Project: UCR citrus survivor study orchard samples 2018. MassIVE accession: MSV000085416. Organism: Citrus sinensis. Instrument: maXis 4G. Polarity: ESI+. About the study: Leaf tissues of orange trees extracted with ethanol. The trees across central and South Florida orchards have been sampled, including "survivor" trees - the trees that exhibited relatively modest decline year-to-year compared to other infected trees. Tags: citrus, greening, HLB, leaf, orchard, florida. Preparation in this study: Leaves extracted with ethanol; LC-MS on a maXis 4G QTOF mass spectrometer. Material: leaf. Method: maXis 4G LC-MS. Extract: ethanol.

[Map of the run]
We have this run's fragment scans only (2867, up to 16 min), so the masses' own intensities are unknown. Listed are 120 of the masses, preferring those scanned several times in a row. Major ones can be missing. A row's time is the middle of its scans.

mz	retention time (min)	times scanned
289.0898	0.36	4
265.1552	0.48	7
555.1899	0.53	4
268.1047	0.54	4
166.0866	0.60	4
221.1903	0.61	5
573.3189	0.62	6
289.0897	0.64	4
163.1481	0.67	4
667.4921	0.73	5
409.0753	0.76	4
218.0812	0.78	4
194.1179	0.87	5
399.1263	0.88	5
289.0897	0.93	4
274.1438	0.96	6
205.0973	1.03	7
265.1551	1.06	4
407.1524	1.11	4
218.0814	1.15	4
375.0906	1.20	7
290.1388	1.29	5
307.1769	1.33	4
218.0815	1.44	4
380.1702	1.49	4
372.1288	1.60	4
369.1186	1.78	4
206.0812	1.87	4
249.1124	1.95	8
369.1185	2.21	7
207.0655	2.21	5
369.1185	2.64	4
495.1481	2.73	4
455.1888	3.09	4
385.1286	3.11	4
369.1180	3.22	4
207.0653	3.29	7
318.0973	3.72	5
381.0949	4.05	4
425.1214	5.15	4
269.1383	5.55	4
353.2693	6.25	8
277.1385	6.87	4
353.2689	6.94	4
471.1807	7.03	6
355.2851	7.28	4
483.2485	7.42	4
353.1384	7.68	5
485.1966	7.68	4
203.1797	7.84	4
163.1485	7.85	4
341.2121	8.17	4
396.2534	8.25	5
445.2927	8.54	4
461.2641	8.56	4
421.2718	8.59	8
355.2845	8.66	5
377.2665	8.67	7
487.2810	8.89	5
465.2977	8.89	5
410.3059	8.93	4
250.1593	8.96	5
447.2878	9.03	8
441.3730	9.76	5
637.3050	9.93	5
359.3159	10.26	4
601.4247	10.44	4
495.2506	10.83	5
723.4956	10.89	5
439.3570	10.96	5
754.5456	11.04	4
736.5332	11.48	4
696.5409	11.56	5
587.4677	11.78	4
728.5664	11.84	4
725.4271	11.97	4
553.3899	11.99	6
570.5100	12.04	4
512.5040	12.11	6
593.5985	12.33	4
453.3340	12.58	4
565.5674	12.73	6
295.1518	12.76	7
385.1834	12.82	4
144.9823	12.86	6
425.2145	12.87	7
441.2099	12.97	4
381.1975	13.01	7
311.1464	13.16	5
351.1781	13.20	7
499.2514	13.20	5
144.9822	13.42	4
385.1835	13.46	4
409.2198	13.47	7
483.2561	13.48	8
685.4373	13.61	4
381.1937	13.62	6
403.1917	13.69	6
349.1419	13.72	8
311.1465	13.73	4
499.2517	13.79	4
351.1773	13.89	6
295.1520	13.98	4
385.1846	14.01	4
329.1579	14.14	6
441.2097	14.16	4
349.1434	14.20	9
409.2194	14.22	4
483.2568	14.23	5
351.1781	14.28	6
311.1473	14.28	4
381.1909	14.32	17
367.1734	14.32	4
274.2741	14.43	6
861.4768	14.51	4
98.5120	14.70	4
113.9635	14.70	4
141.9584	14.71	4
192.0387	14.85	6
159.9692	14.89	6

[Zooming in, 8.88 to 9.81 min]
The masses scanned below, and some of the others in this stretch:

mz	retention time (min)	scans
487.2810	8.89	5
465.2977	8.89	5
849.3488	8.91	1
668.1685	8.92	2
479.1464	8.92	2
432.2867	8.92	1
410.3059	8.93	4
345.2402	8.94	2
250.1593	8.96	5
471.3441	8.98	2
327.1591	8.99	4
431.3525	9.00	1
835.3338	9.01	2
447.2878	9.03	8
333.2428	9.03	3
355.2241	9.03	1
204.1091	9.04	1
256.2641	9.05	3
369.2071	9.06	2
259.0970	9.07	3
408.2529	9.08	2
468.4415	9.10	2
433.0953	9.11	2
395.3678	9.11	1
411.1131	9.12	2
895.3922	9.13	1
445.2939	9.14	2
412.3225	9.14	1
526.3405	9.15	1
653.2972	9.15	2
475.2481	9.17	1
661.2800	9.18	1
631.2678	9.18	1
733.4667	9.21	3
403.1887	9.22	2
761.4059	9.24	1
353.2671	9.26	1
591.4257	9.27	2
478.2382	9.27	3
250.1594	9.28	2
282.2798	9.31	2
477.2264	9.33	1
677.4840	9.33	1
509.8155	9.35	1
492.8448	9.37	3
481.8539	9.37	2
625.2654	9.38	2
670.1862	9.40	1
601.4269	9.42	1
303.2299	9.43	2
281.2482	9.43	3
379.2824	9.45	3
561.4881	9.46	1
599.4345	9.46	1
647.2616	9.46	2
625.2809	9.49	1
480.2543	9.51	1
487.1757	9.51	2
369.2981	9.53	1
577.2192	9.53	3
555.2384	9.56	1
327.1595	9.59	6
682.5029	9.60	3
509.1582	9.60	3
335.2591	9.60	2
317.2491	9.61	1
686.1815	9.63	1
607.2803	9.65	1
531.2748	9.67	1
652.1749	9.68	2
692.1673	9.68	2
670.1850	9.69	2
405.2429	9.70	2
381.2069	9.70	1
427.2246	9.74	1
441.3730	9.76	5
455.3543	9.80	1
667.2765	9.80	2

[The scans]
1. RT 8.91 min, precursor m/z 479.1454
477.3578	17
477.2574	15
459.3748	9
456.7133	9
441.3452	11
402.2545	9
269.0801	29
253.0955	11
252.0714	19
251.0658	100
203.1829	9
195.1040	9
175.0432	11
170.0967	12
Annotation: Ion formula probably C25H23N2O8+.
Assigned peaks: 170.0967: C12H12N+; 251.0658: C11H11N2O5+; 269.0801: C16H13O4+

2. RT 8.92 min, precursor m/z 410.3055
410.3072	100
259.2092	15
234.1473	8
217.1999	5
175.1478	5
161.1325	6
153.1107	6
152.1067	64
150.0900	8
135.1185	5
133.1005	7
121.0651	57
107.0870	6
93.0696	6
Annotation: Ion formula probably C27H40NO2+. This scan alone may not settle the call.
Assigned peaks: 93.0696: C7H9+; 121.0651: C8H9O+; 133.1005: C10H13+; 152.1067: C9H14NO+; 161.1325: C12H17+; 175.1478: C13H19+; 410.3072: C27H40NO2+ precursor

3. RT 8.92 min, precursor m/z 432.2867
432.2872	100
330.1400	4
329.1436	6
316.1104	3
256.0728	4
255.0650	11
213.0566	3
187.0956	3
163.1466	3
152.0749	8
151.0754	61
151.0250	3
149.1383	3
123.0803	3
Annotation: C27H39NNaO2+; most likely C27H39NO2 as [M+Na]+. No structure assigned. Another ion of the same compound would help confirm this.
Assigned peaks: 123.0803: C8H11O+; 151.0754: C9H11O2+; 432.2872: C27H39NNaO2+ precursor

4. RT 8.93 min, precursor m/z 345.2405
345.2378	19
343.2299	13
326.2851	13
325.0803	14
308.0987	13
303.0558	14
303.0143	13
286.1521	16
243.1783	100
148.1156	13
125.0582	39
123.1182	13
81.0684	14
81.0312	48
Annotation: Ion formula probably C20H34NaO3+. This scan alone may not settle the call. Some main peaks are unassigned, so the spectrum may be mixed.

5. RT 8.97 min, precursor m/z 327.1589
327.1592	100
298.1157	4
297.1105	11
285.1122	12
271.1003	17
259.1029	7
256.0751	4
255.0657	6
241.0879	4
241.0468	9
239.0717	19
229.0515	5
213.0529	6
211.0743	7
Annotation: The ion is C20H23O4+. This scan alone may not settle the call.

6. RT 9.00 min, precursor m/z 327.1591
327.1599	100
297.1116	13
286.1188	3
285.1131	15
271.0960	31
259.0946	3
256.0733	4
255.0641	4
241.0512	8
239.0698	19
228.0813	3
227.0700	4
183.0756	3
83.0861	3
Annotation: The ion is C20H23O4+.
Assigned peaks: 83.0861: C6H11+; 227.0700: C14H11O3+; 239.0698: C15H11O3+ loss of C5H12O; 255.0641: C15H11O4+ loss of C5H12; 256.0733: C15H12O4+•; 271.0960: C16H15O4+ loss of C4H8; 285.1131: C17H17O4+ loss of C3H6; 297.1116: C18H17O4+ loss of C2H6; 327.1599: C20H23O4+ precursor

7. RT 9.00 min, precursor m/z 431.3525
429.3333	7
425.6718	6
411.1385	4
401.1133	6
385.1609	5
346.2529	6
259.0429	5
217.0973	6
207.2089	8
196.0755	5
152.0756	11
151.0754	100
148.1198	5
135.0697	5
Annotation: Ion formula probably C28H47O3+.
Assigned peaks: 151.0754: C9H11O2+

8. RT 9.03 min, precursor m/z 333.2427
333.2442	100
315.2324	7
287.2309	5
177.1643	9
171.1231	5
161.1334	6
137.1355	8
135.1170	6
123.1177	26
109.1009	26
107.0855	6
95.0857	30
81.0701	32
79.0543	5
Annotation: C21H33O3+; most likely C21H32O3 as [M+H]+. No structure assigned.
Assigned peaks: 79.0543: C6H7+; 81.0701: C6H9+; 95.0857: C7H11+; 107.0855: C8H11+; 109.1009: C8H13+; 123.1177: C9H15+; 135.1170: C10H15+; 161.1334: C12H17+; 177.1643: C13H21+; 315.2324: C21H31O2+ loss of H2O; 333.2442: C21H33O3+ precursor

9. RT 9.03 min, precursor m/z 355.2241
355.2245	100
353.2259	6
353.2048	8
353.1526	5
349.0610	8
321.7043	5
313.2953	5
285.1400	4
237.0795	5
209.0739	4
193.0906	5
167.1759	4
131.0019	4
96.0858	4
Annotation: Comes out with scan 8, and the two masses fit one molecule, C21H32O3, as [M+H]+ there and [M+Na]+ here. That would make the ion C21H32NaO3+.

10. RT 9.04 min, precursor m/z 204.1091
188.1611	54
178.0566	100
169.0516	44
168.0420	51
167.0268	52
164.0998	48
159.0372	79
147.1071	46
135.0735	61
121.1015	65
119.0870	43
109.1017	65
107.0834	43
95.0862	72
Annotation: Not annotated.

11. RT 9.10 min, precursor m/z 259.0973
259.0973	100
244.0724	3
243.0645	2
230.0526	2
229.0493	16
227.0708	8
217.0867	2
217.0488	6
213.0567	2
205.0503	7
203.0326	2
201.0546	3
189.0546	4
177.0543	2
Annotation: The ion is C15H15O4+. Class: Coumarins and derivatives.
Assigned peaks: 177.0543: C10H9O3+ loss of C5H6O; 189.0546: C11H9O3+ loss of C4H6O; 201.0546: C12H9O3+ loss of C3H6O; 205.0503: C11H9O4+ loss of C4H6; 217.0488: C12H9O4+ loss of C3H6; 217.0867: C13H13O3+ loss of C2H2O; 227.0708: C14H11O3+ loss of CH4O; 229.0493: C13H9O4+ loss of C2H6; 243.0645: C14H11O4+ loss of CH4; 244.0724: C14H12O4+•; 259.0973: C15H15O4+ precursor

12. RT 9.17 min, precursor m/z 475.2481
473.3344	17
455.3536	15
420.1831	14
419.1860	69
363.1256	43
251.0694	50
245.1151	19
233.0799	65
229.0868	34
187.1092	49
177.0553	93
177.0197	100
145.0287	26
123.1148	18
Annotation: Ion formula probably C30H35O5+.

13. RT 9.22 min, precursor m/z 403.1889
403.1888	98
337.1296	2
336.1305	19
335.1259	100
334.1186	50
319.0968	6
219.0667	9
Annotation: C24H28NaO4+; most likely C24H28O4 as [M+Na]+. No structure assigned.
Assigned peaks: 334.1186: C19H19NaO4+•; 335.1259: C19H20NaO4+ loss of C5H8; 403.1888: C24H28NaO4+ precursor
Ranked candidates for C24H28O4 [M+Na]+: Ponfolin, C=CC(C)(C)Oc1c2c(c(C(C)(C)C=C)c3oc(=O)ccc13)OC(C)(C)C=C2 26%; Clausarin, C=CC(C)(C)c1cc2c(O)c3c(c(C(C)(C)C=C)c2oc1=O)OC(C)(C)C=C3 4%; other 70%

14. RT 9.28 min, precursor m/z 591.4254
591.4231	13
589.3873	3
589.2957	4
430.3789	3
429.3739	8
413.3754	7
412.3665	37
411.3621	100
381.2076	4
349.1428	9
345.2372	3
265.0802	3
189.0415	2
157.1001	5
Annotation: C35H59O7+; most likely C35H58O7 as [M+H]+. No structure assigned.
Assigned peaks: 411.3621: C29H47O+; 429.3739: C29H49O2+; 591.4231: C35H59O7+ precursor
Ranked candidates for C35H58O7 [M+H]+: CCC(CCC(C)C1CCC2C3C(=O)C=C4CC(OC5OC(CO)C(O)C(O)C5O)CCC4(C)C3CCC12C)C(C)C 47%; other 53%

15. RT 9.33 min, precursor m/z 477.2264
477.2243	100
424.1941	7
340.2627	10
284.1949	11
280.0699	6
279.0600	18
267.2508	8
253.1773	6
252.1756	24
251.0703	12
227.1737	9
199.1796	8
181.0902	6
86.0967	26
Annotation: Small ions: 86.0967 C5H12N+.

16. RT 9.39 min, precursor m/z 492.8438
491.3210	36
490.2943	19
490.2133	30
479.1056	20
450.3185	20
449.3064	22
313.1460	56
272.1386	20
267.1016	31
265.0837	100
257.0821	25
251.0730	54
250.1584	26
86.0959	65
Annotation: Small ions: 86.0959 C5H12N+.

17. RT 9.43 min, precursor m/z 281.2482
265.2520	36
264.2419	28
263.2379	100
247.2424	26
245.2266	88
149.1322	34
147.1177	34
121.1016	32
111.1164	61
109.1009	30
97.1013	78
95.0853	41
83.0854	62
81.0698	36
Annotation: C18H33O2+; most likely C18H32O2 as [M+H]+. No structure assigned. Class: Fatty Acyls.
Assigned peaks: 81.0698: C6H9+; 83.0854: C6H11+; 95.0853: C7H11+; 97.1013: C7H13+; 109.1009: C8H13+; 111.1164: C8H15+; 121.1016: C9H13+; 147.1177: C11H15+; 149.1322: C11H17+; 245.2266: C18H29+ loss of 2 H2O; 263.2379: C18H31O+ loss of H2O

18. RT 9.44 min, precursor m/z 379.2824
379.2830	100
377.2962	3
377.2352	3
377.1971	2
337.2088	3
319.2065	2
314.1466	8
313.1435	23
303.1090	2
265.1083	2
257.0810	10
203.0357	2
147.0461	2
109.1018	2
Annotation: Ion formula probably C23H39O4+. This scan alone may not settle the call.

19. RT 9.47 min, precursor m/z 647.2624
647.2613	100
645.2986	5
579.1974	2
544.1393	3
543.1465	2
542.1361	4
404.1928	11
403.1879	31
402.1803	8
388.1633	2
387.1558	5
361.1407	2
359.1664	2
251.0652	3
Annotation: [M+Na]+ of C38H40O8; best candidate, uncertain: C=CC(C)(C)c1cc2c(OC3c4c(ccc5ccc(=O)oc45)OC(C)(C)C3O)c3c(c(C(C)(C)C=C)c2oc1=O)OC(C)(C)C=C3. Class: Coumarins and derivatives. Another ion of the same compound would help confirm this.
Assigned peaks: 359.1664: C15H28NaO8+; 361.1407: C21H22NaO4+; 387.1558: C23H24NaO4+; 402.1803: C24H27NaO4+•; 403.1879: C24H28NaO4+; 579.1974: C33H32NaO8+ loss of C5H8; 647.2613: C38H40NaO8+ precursor

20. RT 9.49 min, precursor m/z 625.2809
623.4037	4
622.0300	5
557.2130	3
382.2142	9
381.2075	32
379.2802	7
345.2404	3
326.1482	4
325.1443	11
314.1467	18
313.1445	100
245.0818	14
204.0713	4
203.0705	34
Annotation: Elutes with scan 19, and the two masses fit one molecule, C38H40O8, as [M+Na]+ there and [M+H]+ here. The ion is then C38H41O8+.
Assigned peaks: 203.0705: C12H11O3+; 245.0818: C14H13O4+; 313.1445: C19H21O4+; 325.1443: C20H21O4+

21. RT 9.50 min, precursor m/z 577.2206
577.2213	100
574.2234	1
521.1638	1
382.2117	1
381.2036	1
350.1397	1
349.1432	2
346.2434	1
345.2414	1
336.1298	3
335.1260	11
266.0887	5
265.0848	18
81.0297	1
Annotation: C34H34NaO7+; most likely C34H34O7 as [M+Na]+. No structure assigned. Class: Coumarins and derivatives.
Assigned peaks: 265.0848: C17H13O3+; 335.1260: C19H20NaO4+; 349.1432: C22H21O4+; 577.2213: C34H34NaO7+ precursor
Ranked candidates for C34H34O7 [M+Na]+: C=CC(C)(C)c1c2c3c(c4ccc(=O)oc14)OC(C)(C=Cc1c(OC)ccc4ccc(=O)oc14)CC3CC(C)(C)O2 12%; C=CC(C)(C)c1c2c3c(c4ccc(=O)oc14)OC(C)(C=Cc1cc4ccc(=O)oc4cc1OC)CC3CC(C)(C)O2 (in silico) 7%; other 81%

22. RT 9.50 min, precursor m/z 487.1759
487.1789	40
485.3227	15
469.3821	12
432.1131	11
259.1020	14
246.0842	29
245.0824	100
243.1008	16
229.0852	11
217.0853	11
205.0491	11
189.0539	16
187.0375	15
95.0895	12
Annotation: The ion is C29H27O7+. This scan alone may not settle the call.

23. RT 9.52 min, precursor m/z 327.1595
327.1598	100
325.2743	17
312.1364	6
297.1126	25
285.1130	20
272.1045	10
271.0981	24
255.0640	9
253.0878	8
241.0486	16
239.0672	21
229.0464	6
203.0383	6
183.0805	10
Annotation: C20H23O4+; most likely C20H22O4 as [M+H]+. No structure assigned.

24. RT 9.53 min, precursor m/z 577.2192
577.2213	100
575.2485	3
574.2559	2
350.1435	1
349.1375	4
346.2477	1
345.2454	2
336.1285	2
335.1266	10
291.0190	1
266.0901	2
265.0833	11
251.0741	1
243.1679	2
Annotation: C34H34NaO7+; most likely C34H34O7 as [M+Na]+. No structure assigned. Class: Coumarins and derivatives. This scan alone may not settle the call.
Assigned peaks: 265.0833: C15H14NaO3+; 266.0901: C15H15NaO3+•; 577.2213: C34H34NaO7+ precursor
Ranked candidates for C34H34O7 [M+Na]+: C=CC(C)(C)c1c2c3c(c4ccc(=O)oc14)OC(C)(C=Cc1c(OC)ccc4ccc(=O)oc14)CC3CC(C)(C)O2 11%; C=CC(C)(C)c1c2c3c(c4ccc(=O)oc14)OC(C)(C=Cc1cc4ccc(=O)oc4cc1OC)CC3CC(C)(C)O2 (in silico) 6%; other 83%

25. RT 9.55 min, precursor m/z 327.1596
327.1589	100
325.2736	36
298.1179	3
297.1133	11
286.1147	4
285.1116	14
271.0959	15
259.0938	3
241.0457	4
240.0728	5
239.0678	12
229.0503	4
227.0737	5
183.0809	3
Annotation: The ion is C20H23O4+. This scan alone may not settle the call.

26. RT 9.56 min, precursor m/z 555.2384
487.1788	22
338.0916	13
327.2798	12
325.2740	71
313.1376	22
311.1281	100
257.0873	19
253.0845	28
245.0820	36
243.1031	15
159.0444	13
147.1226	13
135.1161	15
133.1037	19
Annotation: Appears at about the same time as scan 21, and together they fit one molecule, C34H34O7, as [M+Na]+ there and [M+H]+ here. So this ion is probably C34H35O7+.

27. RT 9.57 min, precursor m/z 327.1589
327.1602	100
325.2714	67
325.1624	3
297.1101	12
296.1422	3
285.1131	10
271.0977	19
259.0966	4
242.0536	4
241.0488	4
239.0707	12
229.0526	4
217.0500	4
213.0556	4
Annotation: The ion is C20H23O4+. This scan alone may not settle the call.

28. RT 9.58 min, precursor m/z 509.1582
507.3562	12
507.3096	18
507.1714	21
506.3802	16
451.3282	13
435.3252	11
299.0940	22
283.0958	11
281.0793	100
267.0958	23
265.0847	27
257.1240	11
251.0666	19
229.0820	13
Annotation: Ion formula probably C29H26NaO7+. Another ion of the same compound would help confirm this.

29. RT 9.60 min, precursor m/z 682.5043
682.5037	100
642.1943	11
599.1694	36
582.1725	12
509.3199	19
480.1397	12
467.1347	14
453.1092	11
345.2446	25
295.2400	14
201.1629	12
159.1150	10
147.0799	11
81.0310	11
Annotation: Ion formula probably C42H68NO6+. This scan alone may not settle the call.

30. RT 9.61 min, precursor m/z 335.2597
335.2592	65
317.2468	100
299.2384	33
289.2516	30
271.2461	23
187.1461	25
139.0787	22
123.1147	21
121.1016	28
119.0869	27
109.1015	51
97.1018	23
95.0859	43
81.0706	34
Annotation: Ion formula probably C21H35O3+. This scan alone may not settle the call.

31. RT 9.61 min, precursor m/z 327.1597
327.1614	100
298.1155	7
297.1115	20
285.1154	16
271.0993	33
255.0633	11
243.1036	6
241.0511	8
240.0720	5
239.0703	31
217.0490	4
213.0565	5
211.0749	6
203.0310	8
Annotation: No confident match or formula.

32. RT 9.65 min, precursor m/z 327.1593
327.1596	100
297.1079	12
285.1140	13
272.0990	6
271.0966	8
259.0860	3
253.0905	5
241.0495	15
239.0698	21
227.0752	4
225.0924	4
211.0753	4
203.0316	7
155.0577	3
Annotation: C20H23O4+; most likely C20H22O4 as [M+H]+. No structure assigned.

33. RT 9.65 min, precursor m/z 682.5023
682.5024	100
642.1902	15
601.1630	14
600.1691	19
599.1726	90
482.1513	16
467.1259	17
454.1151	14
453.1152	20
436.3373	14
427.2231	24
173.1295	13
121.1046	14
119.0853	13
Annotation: Ion formula probably C42H68NO6+. This scan alone may not settle the call. Some main peaks are unassigned, so the spectrum may be mixed.

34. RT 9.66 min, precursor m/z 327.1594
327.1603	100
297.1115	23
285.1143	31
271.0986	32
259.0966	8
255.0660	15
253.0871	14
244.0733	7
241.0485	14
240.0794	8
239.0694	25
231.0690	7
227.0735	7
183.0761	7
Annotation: The ion is C20H23O4+. This scan alone may not settle the call.

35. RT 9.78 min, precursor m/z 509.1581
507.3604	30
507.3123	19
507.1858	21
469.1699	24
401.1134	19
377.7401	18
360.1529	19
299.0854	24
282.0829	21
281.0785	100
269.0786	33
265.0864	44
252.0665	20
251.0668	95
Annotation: Ion formula probably C29H26NaO7+. This scan alone may not settle the call.

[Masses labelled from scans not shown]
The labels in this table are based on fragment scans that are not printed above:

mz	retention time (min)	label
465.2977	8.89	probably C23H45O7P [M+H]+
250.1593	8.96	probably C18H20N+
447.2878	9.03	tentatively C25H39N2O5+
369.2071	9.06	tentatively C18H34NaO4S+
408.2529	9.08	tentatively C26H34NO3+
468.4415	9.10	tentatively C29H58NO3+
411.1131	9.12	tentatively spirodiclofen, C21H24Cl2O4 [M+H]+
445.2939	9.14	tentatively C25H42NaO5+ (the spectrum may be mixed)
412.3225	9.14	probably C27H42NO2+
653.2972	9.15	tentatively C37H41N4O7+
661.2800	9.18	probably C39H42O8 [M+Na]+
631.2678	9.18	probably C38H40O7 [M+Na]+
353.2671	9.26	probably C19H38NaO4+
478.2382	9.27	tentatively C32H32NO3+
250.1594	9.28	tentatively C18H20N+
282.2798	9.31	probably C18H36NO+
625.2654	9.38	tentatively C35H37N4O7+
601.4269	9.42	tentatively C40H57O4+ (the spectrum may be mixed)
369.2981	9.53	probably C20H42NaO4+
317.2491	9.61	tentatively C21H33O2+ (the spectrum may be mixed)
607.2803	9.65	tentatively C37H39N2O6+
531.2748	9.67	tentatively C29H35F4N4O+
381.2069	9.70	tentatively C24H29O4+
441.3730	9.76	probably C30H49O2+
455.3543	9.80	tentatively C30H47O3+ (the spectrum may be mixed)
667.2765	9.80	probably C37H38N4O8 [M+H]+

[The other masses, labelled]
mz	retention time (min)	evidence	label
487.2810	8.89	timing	probably [M+Na]+ of the molecule that gives 465.2977 (C23H45O7P)
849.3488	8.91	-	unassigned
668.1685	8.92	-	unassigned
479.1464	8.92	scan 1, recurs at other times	tentatively C25H23N2O8+ (perhaps background, or a peak's tail)
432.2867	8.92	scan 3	probably C27H39NO2 [M+Na]+
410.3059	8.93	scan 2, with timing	probably [M+H]+ of the molecule that gives 432.2867 (C27H39NO2)
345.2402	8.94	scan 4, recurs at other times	tentatively C20H34NaO3+ (the spectrum may be mixed) (perhaps background, or a peak's tail)
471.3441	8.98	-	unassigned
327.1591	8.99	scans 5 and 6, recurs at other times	probably C20H23O4+ (perhaps background, or a peak's tail)
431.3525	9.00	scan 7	tentatively C28H47O3+
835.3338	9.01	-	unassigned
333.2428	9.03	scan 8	probably C21H32O3 [M+H]+
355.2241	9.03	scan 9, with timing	probably [M+Na]+ of the molecule that gives 333.2428 (C21H32O3)
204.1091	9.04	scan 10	unassigned
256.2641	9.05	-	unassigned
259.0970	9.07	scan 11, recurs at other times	C15H15O4+ (perhaps background, or a peak's tail)
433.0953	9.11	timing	probably [M+Na]+ of the molecule that gives 411.1131 (tentatively spirodiclofen)
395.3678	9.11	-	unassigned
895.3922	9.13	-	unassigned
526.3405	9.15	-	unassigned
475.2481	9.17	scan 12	tentatively C30H35O5+
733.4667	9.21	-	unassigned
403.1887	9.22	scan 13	probably C24H28O4 [M+Na]+
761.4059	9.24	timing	probably [2M+H]+ of the molecule that gives 403.1887 (C24H28O4)
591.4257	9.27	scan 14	probably C35H58O7 [M+H]+
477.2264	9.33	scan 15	unassigned
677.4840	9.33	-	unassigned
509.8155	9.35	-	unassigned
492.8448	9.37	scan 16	unassigned
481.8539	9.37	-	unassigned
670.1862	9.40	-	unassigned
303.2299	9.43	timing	probably [M+Na]+ of the molecule that gives 281.2482 (C18H32O2)
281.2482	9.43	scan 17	probably C18H32O2 [M+H]+
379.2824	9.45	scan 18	tentatively C23H39O4+
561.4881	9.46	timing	probably [2M+H]+ of the molecule that gives 281.2482 (C18H32O2)
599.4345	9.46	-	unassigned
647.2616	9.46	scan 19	tentatively C=CC(C)(C)c1cc2c(OC3c4c(ccc5ccc(=O)oc45)OC(C)(C)C3O)c3c(c(C(C)(C)C=C)c2oc1=O)OC(C)(C)C=C3, C38H40O8 [M+Na]+
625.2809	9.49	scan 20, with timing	probably [M+H]+ of the molecule that gives 647.2616 (C38H40O8)
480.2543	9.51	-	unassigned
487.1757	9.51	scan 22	probably C29H27O7+
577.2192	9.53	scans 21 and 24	probably C34H34O7 [M+Na]+
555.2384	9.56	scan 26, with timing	probably [M+H]+ of the molecule that gives 577.2192 (C34H34O7)
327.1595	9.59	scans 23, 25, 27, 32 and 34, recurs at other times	probably C20H22O4 [M+H]+ (perhaps background, or a peak's tail)
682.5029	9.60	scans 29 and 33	tentatively C42H68NO6+
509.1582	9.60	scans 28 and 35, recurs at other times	tentatively C29H26NaO7+ (perhaps background, or a peak's tail)
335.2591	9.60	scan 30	tentatively C21H35O3+
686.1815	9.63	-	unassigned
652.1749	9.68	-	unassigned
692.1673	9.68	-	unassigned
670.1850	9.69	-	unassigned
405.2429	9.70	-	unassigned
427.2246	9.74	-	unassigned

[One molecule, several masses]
- At 8.89 min, 2 masses probably come from one molecule, C23H45O7P: 465.2977 [M+H]+ and 487.2810 [M+Na]+.
- At 8.92 min, 2 masses probably come from one molecule, C27H39NO2: 432.2867 [M+Na]+ and 410.3059 [M+H]+.
- At 9.03 min, 2 masses probably come from one molecule, C21H32O3: 333.2428 [M+H]+ and 355.2241 [M+Na]+.
- At 9.12 min, 2 masses probably come from one molecule, tentatively spirodiclofen (C21H24Cl2O4): 411.1131 [M+H]+ and 433.0953 [M+Na]+.
- At 9.22 min, 2 masses probably come from one molecule, C24H28O4: 403.1887 [M+Na]+ and 761.4059 [2M+H]+.
- At 9.43 min, 3 masses probably come from one molecule, C18H32O2: 281.2482 [M+H]+, 303.2299 [M+Na]+ and 561.4881 [2M+H]+.
- At 9.46 min, 2 masses probably come from one molecule, tentatively C=CC(C)(C)c1cc2c(OC3c4c(ccc5ccc(=O)oc45)OC(C)(C)C3O)c3c(c(C(C)(C)C=C)c2oc1=O)OC(C)(C)C=C3 (C38H40O8): 647.2616 [M+Na]+ and 625.2809 [M+H]+.
- At 9.53 min, 2 masses probably come from one molecule, C34H34O7: 577.2192 [M+Na]+ and 555.2384 [M+H]+.